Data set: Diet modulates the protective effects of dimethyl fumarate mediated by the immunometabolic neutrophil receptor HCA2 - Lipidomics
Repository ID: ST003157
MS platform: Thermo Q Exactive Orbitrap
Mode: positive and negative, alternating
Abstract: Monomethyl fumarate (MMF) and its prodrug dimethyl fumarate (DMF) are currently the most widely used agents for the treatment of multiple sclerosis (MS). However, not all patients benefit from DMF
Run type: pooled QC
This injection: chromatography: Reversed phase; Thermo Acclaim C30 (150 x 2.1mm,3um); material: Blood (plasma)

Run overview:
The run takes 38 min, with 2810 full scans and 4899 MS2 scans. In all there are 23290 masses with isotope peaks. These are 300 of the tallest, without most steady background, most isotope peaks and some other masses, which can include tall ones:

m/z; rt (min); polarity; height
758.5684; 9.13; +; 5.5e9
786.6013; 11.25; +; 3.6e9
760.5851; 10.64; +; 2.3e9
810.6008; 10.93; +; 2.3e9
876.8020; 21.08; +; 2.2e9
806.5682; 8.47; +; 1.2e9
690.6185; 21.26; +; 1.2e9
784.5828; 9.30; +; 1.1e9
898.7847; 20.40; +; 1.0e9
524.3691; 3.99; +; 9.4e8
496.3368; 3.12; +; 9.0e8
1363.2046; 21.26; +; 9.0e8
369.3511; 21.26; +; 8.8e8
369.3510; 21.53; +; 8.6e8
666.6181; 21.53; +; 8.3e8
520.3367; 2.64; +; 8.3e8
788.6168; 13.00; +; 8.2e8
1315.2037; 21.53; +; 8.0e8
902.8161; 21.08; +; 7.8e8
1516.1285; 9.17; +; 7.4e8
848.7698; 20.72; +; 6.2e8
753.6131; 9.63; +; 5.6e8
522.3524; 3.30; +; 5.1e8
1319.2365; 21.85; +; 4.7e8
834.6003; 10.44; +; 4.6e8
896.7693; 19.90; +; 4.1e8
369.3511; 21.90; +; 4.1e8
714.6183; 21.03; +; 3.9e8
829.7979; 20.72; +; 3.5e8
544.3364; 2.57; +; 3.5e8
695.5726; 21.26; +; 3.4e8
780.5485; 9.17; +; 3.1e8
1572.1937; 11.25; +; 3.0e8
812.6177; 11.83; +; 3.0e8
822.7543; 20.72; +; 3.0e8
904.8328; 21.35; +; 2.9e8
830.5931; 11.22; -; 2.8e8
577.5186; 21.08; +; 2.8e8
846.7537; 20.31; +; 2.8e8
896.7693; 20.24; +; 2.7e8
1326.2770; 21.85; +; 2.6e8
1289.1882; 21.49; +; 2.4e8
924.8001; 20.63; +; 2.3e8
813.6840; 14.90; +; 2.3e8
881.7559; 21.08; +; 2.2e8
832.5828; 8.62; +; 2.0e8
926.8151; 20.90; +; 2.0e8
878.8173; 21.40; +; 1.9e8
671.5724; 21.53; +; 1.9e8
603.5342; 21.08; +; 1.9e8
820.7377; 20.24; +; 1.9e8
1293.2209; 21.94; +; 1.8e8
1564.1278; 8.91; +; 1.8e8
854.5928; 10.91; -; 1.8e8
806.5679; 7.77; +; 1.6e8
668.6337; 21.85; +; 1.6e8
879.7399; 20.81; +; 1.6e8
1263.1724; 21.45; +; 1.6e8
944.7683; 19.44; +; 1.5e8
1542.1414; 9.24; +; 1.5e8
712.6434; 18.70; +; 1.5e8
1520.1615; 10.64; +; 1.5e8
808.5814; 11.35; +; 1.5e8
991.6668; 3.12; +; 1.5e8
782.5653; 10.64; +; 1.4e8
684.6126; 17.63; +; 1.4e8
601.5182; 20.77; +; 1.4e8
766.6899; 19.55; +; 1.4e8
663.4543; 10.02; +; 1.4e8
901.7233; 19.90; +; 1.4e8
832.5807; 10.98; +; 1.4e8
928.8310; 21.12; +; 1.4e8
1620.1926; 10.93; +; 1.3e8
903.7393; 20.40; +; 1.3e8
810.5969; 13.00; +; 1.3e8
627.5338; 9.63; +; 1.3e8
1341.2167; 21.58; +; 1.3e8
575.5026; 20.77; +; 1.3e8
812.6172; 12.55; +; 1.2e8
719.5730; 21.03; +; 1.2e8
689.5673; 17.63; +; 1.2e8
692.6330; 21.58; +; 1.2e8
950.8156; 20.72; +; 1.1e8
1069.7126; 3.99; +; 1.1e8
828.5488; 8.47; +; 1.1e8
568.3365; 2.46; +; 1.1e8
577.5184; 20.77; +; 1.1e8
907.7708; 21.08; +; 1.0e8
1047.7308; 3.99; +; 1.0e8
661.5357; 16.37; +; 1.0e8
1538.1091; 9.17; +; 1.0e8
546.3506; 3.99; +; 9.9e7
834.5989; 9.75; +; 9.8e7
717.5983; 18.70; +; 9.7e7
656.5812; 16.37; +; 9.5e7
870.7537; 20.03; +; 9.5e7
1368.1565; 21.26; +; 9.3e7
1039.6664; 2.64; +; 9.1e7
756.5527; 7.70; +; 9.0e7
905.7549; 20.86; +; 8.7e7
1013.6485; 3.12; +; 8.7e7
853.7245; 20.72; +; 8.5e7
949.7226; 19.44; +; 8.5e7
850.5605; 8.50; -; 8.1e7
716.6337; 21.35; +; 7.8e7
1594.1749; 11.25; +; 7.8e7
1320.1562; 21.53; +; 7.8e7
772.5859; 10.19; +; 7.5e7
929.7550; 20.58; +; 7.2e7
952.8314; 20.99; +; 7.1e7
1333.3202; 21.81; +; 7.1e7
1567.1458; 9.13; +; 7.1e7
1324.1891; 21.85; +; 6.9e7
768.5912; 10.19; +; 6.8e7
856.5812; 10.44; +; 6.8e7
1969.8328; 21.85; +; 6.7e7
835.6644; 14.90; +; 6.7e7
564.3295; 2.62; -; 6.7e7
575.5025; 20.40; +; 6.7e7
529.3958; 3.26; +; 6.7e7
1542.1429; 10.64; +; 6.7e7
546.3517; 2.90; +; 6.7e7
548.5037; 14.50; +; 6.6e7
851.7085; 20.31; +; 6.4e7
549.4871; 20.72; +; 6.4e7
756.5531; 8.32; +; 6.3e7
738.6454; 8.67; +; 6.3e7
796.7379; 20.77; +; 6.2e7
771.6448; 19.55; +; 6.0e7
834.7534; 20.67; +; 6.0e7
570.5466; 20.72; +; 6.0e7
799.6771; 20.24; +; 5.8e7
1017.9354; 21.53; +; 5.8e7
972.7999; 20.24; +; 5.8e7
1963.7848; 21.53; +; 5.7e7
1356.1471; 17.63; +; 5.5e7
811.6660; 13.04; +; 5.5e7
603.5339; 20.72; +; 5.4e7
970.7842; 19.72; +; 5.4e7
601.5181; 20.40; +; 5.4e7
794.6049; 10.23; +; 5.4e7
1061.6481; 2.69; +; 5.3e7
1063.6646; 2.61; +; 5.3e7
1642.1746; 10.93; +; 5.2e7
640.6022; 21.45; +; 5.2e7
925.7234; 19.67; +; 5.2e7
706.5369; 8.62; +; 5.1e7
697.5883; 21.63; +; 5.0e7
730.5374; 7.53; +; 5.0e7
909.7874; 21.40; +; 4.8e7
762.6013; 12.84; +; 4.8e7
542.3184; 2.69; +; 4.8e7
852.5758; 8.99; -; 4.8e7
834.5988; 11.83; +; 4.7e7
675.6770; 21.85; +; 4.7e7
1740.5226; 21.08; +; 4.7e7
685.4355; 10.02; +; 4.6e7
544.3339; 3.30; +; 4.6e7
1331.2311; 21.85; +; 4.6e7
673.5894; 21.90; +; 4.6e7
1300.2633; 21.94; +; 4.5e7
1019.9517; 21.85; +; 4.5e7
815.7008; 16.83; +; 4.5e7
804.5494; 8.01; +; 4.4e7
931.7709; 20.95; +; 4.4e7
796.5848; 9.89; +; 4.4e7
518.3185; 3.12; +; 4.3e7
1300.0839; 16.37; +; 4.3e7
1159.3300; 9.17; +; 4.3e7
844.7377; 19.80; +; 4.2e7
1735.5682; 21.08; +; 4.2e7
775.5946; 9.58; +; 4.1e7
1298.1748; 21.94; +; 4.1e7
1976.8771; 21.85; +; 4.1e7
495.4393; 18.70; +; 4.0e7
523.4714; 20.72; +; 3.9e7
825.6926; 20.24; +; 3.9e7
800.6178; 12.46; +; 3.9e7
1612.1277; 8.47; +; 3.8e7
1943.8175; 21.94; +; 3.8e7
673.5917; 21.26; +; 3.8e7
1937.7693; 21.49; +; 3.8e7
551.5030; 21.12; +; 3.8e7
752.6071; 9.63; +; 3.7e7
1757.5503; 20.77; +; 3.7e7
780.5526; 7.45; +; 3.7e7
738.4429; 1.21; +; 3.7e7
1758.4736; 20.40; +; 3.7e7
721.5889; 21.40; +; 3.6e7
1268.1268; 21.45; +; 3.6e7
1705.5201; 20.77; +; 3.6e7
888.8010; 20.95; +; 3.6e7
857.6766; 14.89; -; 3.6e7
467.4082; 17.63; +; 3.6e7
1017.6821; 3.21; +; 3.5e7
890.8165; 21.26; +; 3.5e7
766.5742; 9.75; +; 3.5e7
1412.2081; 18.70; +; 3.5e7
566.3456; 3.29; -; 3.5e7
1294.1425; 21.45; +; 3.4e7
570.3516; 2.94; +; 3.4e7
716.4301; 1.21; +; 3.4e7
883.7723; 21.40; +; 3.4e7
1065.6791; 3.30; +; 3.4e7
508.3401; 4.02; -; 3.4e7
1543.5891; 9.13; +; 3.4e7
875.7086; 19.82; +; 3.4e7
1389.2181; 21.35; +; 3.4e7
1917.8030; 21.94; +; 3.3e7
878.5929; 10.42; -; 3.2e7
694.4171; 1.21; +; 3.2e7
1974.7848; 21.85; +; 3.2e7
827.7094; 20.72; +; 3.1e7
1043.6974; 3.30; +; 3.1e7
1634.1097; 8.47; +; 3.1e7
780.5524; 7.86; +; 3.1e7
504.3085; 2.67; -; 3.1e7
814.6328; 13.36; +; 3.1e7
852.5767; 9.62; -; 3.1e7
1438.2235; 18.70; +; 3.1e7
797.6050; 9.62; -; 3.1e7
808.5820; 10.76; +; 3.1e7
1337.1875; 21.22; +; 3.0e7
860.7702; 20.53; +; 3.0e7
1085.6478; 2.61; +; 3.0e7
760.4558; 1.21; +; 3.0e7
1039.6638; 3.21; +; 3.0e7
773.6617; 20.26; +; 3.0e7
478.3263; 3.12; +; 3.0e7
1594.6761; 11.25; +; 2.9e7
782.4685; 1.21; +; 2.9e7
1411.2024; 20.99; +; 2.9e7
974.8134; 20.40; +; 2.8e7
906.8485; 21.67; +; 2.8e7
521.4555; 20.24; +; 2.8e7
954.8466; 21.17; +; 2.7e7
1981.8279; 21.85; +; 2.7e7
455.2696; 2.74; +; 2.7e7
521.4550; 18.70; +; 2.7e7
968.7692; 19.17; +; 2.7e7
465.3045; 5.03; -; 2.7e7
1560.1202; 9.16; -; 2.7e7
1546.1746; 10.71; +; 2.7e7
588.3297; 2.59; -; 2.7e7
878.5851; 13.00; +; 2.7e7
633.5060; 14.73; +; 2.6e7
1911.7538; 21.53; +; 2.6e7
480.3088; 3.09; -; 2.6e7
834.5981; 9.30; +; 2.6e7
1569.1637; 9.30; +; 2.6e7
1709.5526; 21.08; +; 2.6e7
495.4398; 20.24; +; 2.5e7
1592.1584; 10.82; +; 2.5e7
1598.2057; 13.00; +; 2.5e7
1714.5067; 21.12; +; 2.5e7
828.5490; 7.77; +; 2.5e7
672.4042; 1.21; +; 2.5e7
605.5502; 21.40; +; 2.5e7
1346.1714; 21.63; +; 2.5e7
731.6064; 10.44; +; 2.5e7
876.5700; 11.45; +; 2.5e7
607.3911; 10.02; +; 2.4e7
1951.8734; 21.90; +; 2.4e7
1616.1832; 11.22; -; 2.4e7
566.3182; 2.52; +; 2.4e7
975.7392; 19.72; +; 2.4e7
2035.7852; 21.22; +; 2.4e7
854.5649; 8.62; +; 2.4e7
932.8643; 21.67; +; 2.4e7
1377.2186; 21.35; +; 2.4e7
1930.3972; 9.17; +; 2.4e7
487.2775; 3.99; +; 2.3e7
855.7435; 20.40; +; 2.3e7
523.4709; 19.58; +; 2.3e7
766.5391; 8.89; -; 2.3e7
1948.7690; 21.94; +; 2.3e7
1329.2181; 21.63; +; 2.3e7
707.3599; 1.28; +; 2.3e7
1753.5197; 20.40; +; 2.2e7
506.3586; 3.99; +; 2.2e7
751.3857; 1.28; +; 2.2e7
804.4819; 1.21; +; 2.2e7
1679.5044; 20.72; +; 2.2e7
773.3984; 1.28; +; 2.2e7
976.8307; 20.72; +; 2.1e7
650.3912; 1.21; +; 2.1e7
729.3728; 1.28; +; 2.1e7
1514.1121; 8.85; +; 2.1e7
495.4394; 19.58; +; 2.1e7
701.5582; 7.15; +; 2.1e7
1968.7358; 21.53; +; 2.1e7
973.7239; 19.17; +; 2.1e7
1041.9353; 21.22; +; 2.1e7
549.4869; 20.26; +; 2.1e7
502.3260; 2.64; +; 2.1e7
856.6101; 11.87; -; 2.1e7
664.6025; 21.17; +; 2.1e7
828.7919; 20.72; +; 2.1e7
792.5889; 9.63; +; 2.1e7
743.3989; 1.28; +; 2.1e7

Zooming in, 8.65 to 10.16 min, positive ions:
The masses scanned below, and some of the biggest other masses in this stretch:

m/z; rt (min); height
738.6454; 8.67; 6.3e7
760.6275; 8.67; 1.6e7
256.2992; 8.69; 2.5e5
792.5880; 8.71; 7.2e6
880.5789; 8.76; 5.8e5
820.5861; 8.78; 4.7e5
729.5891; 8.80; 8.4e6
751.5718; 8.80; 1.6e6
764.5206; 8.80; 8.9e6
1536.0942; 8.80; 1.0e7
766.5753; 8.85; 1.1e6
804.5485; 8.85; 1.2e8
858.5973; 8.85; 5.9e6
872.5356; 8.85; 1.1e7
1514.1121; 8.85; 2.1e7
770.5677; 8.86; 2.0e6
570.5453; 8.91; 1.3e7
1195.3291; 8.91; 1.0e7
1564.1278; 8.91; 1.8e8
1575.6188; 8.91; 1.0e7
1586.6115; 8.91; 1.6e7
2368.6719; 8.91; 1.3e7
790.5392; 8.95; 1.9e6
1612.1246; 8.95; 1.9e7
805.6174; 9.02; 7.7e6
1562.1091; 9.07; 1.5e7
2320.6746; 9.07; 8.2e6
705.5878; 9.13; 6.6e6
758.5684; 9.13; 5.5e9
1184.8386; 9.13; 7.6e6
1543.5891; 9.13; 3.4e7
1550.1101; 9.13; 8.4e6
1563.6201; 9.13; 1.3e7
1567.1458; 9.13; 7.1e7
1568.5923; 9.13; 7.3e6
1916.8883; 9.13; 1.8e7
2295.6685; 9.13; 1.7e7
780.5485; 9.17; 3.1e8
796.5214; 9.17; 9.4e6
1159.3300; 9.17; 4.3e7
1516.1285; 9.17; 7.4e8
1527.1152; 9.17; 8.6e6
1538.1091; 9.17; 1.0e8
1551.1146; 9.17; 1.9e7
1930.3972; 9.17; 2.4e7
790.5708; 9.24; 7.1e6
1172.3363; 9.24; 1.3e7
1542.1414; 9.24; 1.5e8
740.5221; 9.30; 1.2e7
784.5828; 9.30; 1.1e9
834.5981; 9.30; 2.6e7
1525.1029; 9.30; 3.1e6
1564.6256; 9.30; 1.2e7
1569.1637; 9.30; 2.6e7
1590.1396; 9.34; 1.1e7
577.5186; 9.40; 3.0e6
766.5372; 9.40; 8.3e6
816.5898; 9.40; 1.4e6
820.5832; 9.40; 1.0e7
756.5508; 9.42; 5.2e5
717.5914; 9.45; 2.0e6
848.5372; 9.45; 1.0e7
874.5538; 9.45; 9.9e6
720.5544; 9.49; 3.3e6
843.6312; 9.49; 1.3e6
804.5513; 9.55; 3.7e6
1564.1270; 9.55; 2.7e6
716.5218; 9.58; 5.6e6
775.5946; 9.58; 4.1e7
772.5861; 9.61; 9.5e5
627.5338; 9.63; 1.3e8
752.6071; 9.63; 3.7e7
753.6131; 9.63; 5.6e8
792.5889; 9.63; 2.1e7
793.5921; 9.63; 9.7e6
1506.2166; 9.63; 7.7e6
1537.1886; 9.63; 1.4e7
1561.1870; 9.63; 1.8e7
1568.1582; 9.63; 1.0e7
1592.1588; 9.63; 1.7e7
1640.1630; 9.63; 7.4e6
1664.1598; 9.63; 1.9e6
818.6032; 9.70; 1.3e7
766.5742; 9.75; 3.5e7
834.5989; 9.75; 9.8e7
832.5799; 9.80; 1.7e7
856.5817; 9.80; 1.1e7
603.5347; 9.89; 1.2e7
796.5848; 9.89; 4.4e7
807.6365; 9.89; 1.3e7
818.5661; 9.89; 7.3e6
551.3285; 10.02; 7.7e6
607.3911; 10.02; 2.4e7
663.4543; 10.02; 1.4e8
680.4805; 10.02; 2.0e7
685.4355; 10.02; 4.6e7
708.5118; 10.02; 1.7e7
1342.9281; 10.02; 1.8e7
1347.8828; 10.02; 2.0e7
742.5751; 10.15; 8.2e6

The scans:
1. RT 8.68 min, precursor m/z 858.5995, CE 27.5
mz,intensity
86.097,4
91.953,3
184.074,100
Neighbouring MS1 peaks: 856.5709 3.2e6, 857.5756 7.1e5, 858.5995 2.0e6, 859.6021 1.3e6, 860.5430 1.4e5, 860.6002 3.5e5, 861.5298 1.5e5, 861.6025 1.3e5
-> Fragments are those of a phosphatidylcholine. Mass fits PC 42:8, C50H84NO8P, as [M+H]+. Sum composition; the individual chains are not resolved.
Peak formulas, by exact mass: 184.074 C5H15NO4P+ | 86.097 C5H12N+

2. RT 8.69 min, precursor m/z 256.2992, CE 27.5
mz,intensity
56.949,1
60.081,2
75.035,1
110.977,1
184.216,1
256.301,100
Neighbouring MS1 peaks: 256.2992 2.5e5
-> Composition C17H38N+; not identified further.

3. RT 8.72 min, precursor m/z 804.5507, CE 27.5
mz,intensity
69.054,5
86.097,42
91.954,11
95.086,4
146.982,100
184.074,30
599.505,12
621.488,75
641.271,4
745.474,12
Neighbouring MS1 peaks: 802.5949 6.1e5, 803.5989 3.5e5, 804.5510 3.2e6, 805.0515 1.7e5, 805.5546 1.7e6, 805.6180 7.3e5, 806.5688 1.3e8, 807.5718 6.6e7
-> Composition C44H80NNaO8P+; not identified further. Estimated probability 0.96.
Peak formulas, by exact mass: 146.982 C2H5NaO4P+ | 95.086 C7H11+ | 86.097 C5H12N+

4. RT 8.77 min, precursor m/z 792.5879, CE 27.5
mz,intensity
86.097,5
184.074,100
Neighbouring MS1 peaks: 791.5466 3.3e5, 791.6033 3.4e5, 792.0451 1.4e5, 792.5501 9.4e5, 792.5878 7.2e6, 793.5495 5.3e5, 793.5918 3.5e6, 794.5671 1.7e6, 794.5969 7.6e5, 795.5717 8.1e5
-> Lipid: PC O-38:6 (C46H82NO7P, [M+H]+).
Peak formulas, by exact mass: 184.074 C5H15NO4P+ | 86.097 C5H12N+

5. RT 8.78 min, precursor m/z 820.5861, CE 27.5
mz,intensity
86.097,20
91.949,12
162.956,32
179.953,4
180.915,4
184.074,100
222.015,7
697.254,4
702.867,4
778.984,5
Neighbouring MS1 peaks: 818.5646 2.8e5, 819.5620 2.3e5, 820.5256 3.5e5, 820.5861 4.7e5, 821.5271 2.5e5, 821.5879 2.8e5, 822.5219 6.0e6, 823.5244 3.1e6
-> Composition C47H83NO8P+; not identified further. A better scan would help confirm this. Estimated probability 0.98.
Peak formulas, by exact mass: 184.074 C5H15NO4P+ | 86.097 C5H12N+

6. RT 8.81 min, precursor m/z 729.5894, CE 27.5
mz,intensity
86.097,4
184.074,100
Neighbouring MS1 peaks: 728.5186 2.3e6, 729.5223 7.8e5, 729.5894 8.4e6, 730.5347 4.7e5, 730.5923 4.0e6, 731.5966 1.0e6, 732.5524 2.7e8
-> sphingomyelin; SM 36:2;O2; C41H81N2O6P; [M+H]+.
Peak formulas, by exact mass: 184.074 C5H15NO4P+ | 86.097 C5H12N+

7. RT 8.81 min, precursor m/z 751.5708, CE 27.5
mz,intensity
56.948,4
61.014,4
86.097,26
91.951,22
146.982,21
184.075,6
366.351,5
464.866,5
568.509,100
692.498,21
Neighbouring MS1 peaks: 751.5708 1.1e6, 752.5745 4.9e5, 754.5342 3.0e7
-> Appears at about the same time as scan 6, and together they fit one molecule, C41H81N2O6P, as [M+H]+ there and [M+Na]+ here. So this ion is probably C41H81N2NaO6P+.
Peak formulas, by exact mass: 692.498 C38H72NNaO6P+ loss of C3H9N | 86.097 C5H12N+

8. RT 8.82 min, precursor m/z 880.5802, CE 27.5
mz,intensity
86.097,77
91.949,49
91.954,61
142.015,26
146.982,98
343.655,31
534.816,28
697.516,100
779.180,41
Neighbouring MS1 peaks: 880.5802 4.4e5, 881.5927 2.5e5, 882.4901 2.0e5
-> Comes out with scan 1, and the two masses fit one molecule, C50H84NO8P, as [M+H]+ there and [M+Na]+ here. Lipid PC 42:8 (C50H84NO8P, [M+Na]+); chains and positions are not fixed. This ion alone may not settle the call. Estimated probability 0.90.
Peak formulas, by exact mass: 146.982 C2H5NaO4P+ | 142.015 C5H4NO4+ | 86.097 C5H12N+

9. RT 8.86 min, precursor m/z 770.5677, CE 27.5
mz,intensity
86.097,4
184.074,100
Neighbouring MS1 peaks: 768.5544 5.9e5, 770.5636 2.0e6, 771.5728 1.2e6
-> Ion formula probably C43H81NO8P+. Estimated probability 0.81.
Peak formulas, by exact mass: 184.074 C5H15NO4P+ | 86.097 C5H12N+

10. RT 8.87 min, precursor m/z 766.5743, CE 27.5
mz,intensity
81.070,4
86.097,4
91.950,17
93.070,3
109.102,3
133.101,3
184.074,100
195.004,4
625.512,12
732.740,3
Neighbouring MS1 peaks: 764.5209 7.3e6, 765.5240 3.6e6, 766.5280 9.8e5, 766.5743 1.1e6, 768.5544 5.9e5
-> Lipid: PC O-36:5 (C44H80NO7P, [M+H]+).
Peak formulas, by exact mass: 184.074 C5H15NO4P+ | 86.097 C5H12N+

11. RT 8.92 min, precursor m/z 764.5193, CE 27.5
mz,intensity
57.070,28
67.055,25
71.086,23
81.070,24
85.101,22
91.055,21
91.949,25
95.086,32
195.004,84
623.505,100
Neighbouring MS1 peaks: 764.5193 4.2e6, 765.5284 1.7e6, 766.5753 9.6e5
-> Ion formula probably C43H75NO8P+. Estimated probability 0.86.
Peak formulas, by exact mass: 623.505 C41H67O4+ loss of C2H8NO4P | 95.086 C7H11+ | 91.055 C7H7+ | 85.101 C6H13+ | 81.070 C6H9+ | 71.086 C5H11+ | 67.055 C5H7+ | 57.070 C4H9+

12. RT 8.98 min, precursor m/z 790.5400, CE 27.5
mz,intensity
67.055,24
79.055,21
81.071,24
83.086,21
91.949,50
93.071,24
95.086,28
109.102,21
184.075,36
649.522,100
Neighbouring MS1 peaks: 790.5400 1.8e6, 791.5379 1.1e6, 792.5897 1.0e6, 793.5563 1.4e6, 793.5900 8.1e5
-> Composition C45H77NO8P+; not identified further. Estimated probability 0.99.
Peak formulas, by exact mass: 649.522 C43H69O4+ loss of C2H8NO4P | 184.075 C5H15NO4P+ | 109.102 C8H13+ | 95.086 C7H11+ | 93.071 C7H9+ | 83.086 C6H11+ | 81.071 C6H9+ | 79.055 C6H7+ | 67.055 C5H7+

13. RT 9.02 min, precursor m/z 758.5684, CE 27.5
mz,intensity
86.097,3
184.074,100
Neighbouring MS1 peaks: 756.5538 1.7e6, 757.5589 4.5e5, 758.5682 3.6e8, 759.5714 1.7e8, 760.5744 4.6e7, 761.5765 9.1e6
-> Lipid PC 34:2 (C42H80NO8P, [M+H]+); chains and positions are not fixed. Estimated probability 0.99.
Peak formulas, by exact mass: 184.074 C5H15NO4P+

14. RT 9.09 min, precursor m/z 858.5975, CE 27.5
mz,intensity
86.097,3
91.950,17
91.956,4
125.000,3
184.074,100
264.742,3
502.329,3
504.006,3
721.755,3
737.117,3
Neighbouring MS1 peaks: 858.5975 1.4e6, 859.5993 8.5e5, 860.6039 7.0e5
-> Lipid: PC 42:8 (C50H84NO8P, [M+H]+).
Peak formulas, by exact mass: 184.074 C5H15NO4P+

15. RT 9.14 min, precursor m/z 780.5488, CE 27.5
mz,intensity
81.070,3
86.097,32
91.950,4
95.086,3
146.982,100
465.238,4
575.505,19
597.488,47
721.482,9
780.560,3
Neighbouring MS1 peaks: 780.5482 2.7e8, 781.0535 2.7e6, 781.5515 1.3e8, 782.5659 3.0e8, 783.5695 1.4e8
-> Elutes with scan 13, and together they fit one molecule, C42H80NO8P, as [M+H]+ there and [M+Na]+ here. The ion is then C42H80NNaO8P+.
Peak formulas, by exact mass: 780.560 C42H80NNaO8P+ precursor | 721.482 C39H71NaO8P+ loss of C3H9N | 146.982 C2H5NaO4P+ | 86.097 C5H12N+

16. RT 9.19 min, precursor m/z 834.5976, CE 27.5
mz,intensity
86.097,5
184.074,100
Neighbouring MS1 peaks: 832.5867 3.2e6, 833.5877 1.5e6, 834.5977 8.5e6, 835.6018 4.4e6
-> Fragments are those of a phosphatidylcholine. Mass fits PC 40:6, C48H84NO8P, as [M+H]+.
Peak formulas, by exact mass: 184.074 C5H15NO4P+ | 86.097 C5H12N+

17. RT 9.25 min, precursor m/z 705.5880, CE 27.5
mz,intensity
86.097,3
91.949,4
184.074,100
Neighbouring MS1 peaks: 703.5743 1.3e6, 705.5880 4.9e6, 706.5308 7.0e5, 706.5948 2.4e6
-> Level 3: SM 34:0;O2 | C39H81N2O6P | [M+H]+. Sum composition; the individual chains are not resolved.
Peak formulas, by exact mass: 184.074 C5H15NO4P+

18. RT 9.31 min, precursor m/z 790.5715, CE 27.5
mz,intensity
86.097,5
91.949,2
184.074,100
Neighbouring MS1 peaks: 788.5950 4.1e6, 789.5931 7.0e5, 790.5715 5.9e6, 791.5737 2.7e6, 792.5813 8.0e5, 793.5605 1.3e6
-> Level 3: PC O-38:7 | C46H80NO7P | [M+H]+.
Peak formulas, by exact mass: 184.074 C5H15NO4P+ | 86.097 C5H12N+

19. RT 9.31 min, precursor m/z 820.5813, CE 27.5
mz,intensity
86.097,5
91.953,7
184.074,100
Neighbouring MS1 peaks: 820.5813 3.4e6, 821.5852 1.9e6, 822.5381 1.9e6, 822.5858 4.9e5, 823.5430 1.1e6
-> Composition C47H83NO8P+; not identified further. Estimated probability 0.97.
Peak formulas, by exact mass: 184.074 C5H15NO4P+ | 86.097 C5H12N+

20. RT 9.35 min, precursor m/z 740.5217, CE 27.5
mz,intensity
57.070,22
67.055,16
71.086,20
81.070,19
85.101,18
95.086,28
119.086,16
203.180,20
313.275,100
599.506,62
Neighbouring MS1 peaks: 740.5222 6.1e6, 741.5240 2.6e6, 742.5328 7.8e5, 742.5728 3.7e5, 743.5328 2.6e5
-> Composition C41H75NO8P+; not identified further. Estimated probability 1.00.
Peak formulas, by exact mass: 599.506 C39H67O4+ loss of C2H8NO4P | 313.275 C19H37O3+ | 203.180 C15H23+ | 119.086 C9H11+ | 95.086 C7H11+ | 85.101 C6H13+ | 81.070 C6H9+ | 71.086 C5H11+ | 67.055 C5H7+ | 57.070 C4H9+

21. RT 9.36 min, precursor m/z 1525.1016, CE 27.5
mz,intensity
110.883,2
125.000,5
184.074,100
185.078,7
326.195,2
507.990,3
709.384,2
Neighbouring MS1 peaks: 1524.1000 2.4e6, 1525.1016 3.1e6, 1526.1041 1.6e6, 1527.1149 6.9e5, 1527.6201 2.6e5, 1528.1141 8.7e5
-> Probably PC 34:4, C42H76NO8P, as [2M+NH4]+. This ion alone may not settle the call. Estimated probability 0.74.
Peak formulas, by exact mass: 184.074 C5H15NO4P+ | 125.000 C2H6O4P+

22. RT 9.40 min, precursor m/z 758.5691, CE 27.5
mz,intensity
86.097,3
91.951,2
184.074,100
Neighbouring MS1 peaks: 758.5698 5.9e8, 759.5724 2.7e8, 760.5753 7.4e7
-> Lipid PC 34:2 (C42H80NO8P, [M+H]+); chains and positions are not fixed. Estimated probability 0.99.
Peak formulas, by exact mass: 184.074 C5H15NO4P+

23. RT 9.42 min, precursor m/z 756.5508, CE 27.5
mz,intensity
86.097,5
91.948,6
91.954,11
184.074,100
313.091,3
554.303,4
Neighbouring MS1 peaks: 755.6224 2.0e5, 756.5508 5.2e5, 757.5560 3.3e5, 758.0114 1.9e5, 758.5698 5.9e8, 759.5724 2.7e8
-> Lipid: PC 34:3 (C42H78NO8P, [M+H]+).
Peak formulas, by exact mass: 184.074 C5H15NO4P+ | 86.097 C5H12N+

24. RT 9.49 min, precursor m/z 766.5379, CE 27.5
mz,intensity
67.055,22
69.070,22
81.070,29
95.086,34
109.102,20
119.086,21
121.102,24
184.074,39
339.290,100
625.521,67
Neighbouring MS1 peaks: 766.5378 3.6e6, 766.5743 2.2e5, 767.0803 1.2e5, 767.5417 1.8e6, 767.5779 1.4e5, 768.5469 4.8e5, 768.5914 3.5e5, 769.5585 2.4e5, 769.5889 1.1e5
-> Composition C43H77NO8P+; not identified further. Estimated probability 1.00.
Peak formulas, by exact mass: 625.521 C41H69O4+ loss of C2H8NO4P | 339.290 C21H39O3+ | 184.074 C5H15NO4P+ | 121.102 C9H13+ | 119.086 C9H11+ | 109.102 C8H13+ | 95.086 C7H11+ | 81.070 C6H9+ | 69.070 C5H9+ | 67.055 C5H7+

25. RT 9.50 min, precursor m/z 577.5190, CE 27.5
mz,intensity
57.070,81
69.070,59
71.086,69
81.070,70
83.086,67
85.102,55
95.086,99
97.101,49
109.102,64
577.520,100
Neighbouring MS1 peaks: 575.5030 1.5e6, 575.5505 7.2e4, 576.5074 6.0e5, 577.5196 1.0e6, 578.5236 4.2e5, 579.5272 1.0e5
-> Ion formula probably C37H69O4+.
Peak formulas, by exact mass: 577.520 C37H69O4+ precursor | 109.102 C8H13+ | 97.101 C7H13+ | 95.086 C7H11+ | 85.102 C6H13+ | 83.086 C6H11+ | 81.070 C6H9+ | 71.086 C5H11+ | 69.070 C5H9+ | 57.070 C4H9+

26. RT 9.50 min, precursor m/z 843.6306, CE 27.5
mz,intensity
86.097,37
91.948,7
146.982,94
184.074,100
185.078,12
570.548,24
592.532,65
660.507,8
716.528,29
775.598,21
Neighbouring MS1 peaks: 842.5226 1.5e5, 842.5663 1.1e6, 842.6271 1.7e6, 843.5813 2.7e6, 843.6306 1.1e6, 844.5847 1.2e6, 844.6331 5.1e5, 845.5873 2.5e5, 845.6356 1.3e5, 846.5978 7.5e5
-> Ion formula probably C47H89NO9P+. The spectrum may be mixed.

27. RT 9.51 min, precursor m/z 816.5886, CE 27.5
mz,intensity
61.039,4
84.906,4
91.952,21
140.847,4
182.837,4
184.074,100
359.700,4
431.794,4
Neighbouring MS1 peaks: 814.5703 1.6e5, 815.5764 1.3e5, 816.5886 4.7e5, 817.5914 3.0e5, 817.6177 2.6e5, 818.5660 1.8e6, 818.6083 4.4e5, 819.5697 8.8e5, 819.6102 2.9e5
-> Level 3: PC O-40:8 | C48H82NO7P | [M+H]+.
Peak formulas, by exact mass: 184.074 C5H15NO4P+

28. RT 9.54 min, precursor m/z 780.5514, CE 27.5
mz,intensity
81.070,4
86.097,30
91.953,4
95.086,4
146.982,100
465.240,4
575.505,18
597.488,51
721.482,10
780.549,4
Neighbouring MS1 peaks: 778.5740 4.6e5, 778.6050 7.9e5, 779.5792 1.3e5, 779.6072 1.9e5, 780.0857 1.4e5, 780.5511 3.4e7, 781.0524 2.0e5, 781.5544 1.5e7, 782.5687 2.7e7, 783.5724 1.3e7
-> This mass peaks at the same time as that of scan 13, and the two masses fit one molecule, C42H80NO8P, as [M+H]+ there and [M+Na]+ here. The ion is then C42H80NNaO8P+.
Peak formulas, by exact mass: 780.549 C42H80NNaO8P+ precursor | 721.482 C39H71NaO8P+ loss of C3H9N | 146.982 C2H5NaO4P+ | 95.086 C7H11+ | 86.097 C5H12N+

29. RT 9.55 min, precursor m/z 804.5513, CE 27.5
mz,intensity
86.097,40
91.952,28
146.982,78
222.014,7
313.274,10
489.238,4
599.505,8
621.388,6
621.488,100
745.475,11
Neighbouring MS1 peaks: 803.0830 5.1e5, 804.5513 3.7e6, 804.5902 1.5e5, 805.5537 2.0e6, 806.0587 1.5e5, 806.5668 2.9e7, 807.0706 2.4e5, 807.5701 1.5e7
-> Likely formula C44H80NO8P ([M+Na]+, ion C44H80NNaO8P+). Estimated probability 0.91.
Peak formulas, by exact mass: 745.475 C41H71NaO8P+ loss of C3H9N | 621.388 C33H59NaO7P+ loss of C11H21NO | 489.238 C25H39NaO6P+ | 313.274 C19H37O3+ | 222.014 C4H10NNaO6P+ | 146.982 C2H5NaO4P+ | 86.097 C5H12N+

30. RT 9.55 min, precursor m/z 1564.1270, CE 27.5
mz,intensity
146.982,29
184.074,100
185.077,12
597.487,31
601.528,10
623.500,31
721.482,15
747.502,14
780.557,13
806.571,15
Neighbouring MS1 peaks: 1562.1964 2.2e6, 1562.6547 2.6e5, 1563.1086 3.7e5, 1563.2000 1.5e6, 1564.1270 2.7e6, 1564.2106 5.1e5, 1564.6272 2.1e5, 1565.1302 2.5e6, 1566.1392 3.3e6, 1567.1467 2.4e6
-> Composition C88H161N2O16P2+; not identified further. This ion alone may not settle the call. Some main peaks are unassigned, so the spectrum may be mixed.

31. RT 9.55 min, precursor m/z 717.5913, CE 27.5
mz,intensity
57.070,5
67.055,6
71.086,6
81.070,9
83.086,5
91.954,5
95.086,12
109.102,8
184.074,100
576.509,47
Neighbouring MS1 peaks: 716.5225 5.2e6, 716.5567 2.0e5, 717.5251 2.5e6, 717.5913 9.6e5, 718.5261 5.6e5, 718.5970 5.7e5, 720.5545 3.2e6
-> Likely formula C40H81N2O6P ([M+H]+, ion C40H82N2O6P+). Estimated probability 0.94. Likely class: Sphingolipids.
Peak formulas, by exact mass: 184.074 C5H15NO4P+ | 109.102 C8H13+ | 95.086 C7H11+ | 83.086 C6H11+ | 81.070 C6H9+ | 71.086 C5H11+ | 67.055 C5H7+ | 57.070 C4H9+

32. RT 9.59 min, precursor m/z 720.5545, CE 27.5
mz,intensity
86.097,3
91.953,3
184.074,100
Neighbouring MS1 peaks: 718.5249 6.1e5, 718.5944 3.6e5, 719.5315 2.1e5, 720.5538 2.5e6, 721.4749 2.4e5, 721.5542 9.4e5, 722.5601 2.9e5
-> Composition C39H79NO8P+; not identified further. Estimated probability 1.00.
Peak formulas, by exact mass: 184.074 C5H15NO4P+

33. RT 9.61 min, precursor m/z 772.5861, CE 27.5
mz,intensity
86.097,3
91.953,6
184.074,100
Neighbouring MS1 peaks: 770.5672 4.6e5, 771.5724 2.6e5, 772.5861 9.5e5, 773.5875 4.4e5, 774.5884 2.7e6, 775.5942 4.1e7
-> Composition C43H83NO8P+; not identified further. Estimated probability 0.98.
Peak formulas, by exact mass: 184.074 C5H15NO4P+

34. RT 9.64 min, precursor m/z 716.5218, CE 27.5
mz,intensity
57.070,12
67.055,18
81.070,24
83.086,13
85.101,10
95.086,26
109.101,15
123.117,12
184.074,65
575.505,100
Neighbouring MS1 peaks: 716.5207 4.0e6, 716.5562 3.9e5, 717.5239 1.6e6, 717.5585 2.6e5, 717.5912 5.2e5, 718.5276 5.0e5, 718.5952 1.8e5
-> Composition C39H75NO8P+; not identified further. Estimated probability 1.00.
Peak formulas, by exact mass: 575.505 C37H67O4+ loss of C2H8NO4P | 184.074 C5H15NO4P+ | 123.117 C9H15+ | 109.101 C8H13+ | 95.086 C7H11+ | 85.101 C6H13+ | 83.086 C6H11+ | 81.070 C6H9+ | 67.055 C5H7+ | 57.070 C4H9+

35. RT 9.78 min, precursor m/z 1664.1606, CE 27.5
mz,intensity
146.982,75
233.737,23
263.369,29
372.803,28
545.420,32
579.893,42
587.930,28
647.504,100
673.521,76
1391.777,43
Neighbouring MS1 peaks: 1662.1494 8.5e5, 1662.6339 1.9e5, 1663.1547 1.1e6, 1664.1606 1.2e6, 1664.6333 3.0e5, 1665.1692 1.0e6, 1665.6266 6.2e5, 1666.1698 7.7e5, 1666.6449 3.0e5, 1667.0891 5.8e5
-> Ion formula probably C96H165N2O16P2+. This ion alone may not settle the call. Some main peaks are unassigned, so the spectrum may be mixed.

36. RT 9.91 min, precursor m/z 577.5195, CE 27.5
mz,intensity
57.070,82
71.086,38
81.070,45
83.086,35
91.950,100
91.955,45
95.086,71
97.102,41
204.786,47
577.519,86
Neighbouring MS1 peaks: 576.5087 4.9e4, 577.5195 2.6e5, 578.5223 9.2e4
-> Ion formula probably C37H69O4+. Estimated probability 0.82.
Peak formulas, by exact mass: 577.519 C37H69O4+ precursor | 97.102 C7H13+ | 95.086 C7H11+ | 83.086 C6H11+ | 81.070 C6H9+ | 71.086 C5H11+ | 57.070 C4H9+

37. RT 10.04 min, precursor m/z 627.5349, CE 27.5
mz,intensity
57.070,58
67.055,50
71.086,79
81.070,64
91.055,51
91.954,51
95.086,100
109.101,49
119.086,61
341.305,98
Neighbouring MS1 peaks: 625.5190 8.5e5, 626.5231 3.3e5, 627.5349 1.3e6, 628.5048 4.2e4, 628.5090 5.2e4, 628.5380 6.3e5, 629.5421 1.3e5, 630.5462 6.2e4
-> Ion formula probably C41H71O4+. Estimated probability 0.51.
Peak formulas, by exact mass: 341.305 C21H41O3+ | 119.086 C9H11+ | 109.101 C8H13+ | 95.086 C7H11+ | 91.055 C7H7+ | 81.070 C6H9+ | 71.086 C5H11+ | 67.055 C5H7+ | 57.070 C4H9+

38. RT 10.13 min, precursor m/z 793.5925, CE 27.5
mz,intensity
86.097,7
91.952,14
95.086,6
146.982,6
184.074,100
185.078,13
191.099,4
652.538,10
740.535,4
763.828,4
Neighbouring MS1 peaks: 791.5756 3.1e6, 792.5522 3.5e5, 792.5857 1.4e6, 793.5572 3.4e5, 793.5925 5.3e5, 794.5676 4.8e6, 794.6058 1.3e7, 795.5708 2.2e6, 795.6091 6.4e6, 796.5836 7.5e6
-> Probably PC O-38:6, C46H82NO7P, as [M+H]+. What was isolated is the M+1 isotope of that ion. Estimated probability 0.73.

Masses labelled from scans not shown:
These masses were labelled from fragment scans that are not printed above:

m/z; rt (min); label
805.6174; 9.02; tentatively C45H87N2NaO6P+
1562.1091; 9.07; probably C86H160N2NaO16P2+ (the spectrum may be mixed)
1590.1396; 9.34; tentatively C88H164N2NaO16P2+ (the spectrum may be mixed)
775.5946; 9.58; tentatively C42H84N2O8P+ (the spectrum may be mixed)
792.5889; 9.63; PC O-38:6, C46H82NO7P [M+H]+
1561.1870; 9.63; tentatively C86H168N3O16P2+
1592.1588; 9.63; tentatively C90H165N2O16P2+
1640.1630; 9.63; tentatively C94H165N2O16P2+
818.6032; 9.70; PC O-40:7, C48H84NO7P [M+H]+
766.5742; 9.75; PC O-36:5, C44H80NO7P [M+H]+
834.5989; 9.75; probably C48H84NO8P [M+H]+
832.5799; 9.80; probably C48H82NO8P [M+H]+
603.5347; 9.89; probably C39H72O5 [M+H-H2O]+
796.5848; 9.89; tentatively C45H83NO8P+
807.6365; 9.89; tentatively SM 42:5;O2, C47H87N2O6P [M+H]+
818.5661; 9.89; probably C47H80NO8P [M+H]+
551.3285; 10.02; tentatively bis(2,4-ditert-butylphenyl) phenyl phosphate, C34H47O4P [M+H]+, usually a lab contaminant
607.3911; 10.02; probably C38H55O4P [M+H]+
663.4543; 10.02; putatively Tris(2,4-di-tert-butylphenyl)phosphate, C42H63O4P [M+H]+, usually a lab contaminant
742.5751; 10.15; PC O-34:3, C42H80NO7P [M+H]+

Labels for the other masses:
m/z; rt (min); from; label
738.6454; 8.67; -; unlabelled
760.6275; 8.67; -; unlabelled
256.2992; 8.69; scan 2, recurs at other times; probably C17H38N+ (perhaps background, or a peak's tail)
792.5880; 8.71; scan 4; PC O-38:6, C46H82NO7P [M+H]+
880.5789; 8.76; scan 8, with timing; probably [M+Na]+ of the molecule that gives 858.5973 (PC 42:8)
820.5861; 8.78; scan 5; probably C47H83NO8P+
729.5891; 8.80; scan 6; SM 36:2;O2, C41H81N2O6P [M+H]+
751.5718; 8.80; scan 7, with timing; probably [M+Na]+ of the molecule that gives 729.5891 (SM 36:2;O2)
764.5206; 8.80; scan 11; tentatively C43H75NO8P+
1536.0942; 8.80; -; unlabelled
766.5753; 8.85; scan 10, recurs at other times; PC O-36:5, C44H80NO7P [M+H]+ (perhaps background, or a peak's tail)
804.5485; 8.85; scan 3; C44H80NNaO8P+
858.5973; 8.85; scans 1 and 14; PC 42:8, C50H84NO8P [M+H]+
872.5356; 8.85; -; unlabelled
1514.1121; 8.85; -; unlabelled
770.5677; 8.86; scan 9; tentatively C43H81NO8P+
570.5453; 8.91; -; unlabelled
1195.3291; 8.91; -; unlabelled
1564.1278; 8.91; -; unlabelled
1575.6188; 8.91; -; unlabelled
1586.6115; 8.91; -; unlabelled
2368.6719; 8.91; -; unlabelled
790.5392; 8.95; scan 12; C45H77NO8P+
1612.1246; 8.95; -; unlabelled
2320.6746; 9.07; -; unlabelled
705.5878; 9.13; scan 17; SM 34:0;O2, C39H81N2O6P [M+H]+
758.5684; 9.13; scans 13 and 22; PC 34:2, C42H80NO8P [M+H]+
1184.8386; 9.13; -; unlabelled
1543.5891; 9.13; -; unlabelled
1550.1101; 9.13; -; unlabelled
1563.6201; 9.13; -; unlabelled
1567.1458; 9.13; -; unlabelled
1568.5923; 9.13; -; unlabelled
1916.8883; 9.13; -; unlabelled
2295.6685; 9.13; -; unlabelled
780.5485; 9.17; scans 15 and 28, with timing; probably [M+Na]+ of the molecule that gives 758.5684 (PC 34:2)
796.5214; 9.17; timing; probably [M+K]+ of the molecule that gives 758.5684 (PC 34:2)
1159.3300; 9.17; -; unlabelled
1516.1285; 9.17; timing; probably [2M+H]+ of the molecule that gives 758.5684 (PC 34:2)
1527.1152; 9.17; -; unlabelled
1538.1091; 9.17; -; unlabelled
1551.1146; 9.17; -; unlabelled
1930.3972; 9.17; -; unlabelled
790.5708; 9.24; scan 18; PC O-38:7, C46H80NO7P [M+H]+
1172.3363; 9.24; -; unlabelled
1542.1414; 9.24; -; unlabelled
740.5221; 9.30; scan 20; C41H75NO8P+
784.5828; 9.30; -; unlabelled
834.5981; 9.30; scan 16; PC 40:6, C48H84NO8P [M+H]+
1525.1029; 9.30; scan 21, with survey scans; probably an isotope peak of 1524.0979, and not the ion that its scan alone suggests
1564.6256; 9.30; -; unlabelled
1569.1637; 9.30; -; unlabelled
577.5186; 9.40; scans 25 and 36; tentatively C37H69O4+
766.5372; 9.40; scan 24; C43H77NO8P+
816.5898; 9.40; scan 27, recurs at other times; PC O-40:8, C48H82NO7P [M+H]+ (perhaps background, or a peak's tail)
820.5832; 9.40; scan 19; C47H83NO8P+
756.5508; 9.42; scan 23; PC 34:3, C42H78NO8P [M+H]+
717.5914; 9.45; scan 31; probably C40H81N2O6P [M+H]+
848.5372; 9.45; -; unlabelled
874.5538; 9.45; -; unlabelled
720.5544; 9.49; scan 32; C39H79NO8P+
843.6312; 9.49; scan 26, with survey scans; probably an isotope peak of 842.6266
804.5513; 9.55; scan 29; probably C44H80NO8P [M+Na]+
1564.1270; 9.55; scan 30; probably C88H161N2O16P2+ (the spectrum may be mixed)
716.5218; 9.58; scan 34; C39H75NO8P+
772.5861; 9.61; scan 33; C43H83NO8P+
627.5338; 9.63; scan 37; tentatively C41H71O4+
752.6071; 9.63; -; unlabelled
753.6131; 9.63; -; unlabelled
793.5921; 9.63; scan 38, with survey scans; probably an isotope peak of 792.5889
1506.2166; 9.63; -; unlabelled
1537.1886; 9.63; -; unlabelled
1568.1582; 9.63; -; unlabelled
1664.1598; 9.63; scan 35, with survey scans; probably an isotope peak of 1662.1500, and not the ion that its scan alone suggests
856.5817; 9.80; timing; probably [M+Na]+ of the molecule that gives 834.5989 (C48H84NO8P)
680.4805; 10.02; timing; probably [M+NH4]+ of the molecule that gives 663.4543 (putatively Tris(2,4-di-tert-butylphenyl)phosphate), usually a lab contaminant
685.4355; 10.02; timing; probably [M+Na]+ of the molecule that gives 663.4543 (putatively Tris(2,4-di-tert-butylphenyl)phosphate), usually a lab contaminant
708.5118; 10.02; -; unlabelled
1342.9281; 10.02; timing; probably [2M+NH4]+ of the molecule that gives 663.4543 (putatively Tris(2,4-di-tert-butylphenyl)phosphate), usually a lab contaminant
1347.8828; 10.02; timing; probably [2M+Na]+ of the molecule that gives 663.4543 (putatively Tris(2,4-di-tert-butylphenyl)phosphate), usually a lab contaminant

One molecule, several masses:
- At 8.80 min, 2 masses probably come from one molecule, SM 36:2;O2 (C41H81N2O6P): 729.5891 [M+H]+ and 751.5718 [M+Na]+.
- At 8.85 min, 2 masses probably come from one molecule, PC 42:8 (C50H84NO8P): 858.5973 [M+H]+ and 880.5789 [M+Na]+.
- At 9.13 min, 4 masses probably come from one molecule, PC 34:2 (C42H80NO8P): 758.5684 [M+H]+, 780.5485 [M+Na]+, 796.5214 [M+K]+ and 1516.1285 [2M+H]+.
- At 9.75 min, 2 masses probably come from one molecule, C48H84NO8P: 834.5989 [M+H]+ and 856.5817 [M+Na]+.
- At 10.02 min, 5 masses probably come from one molecule, putatively Tris(2,4-di-tert-butylphenyl)phosphate (C42H63O4P), usually a lab contaminant: 663.4543 [M+H]+, 685.4355 [M+Na]+, 680.4805 [M+NH4]+, 1347.8828 [2M+Na]+ and 1342.9281 [2M+NH4]+.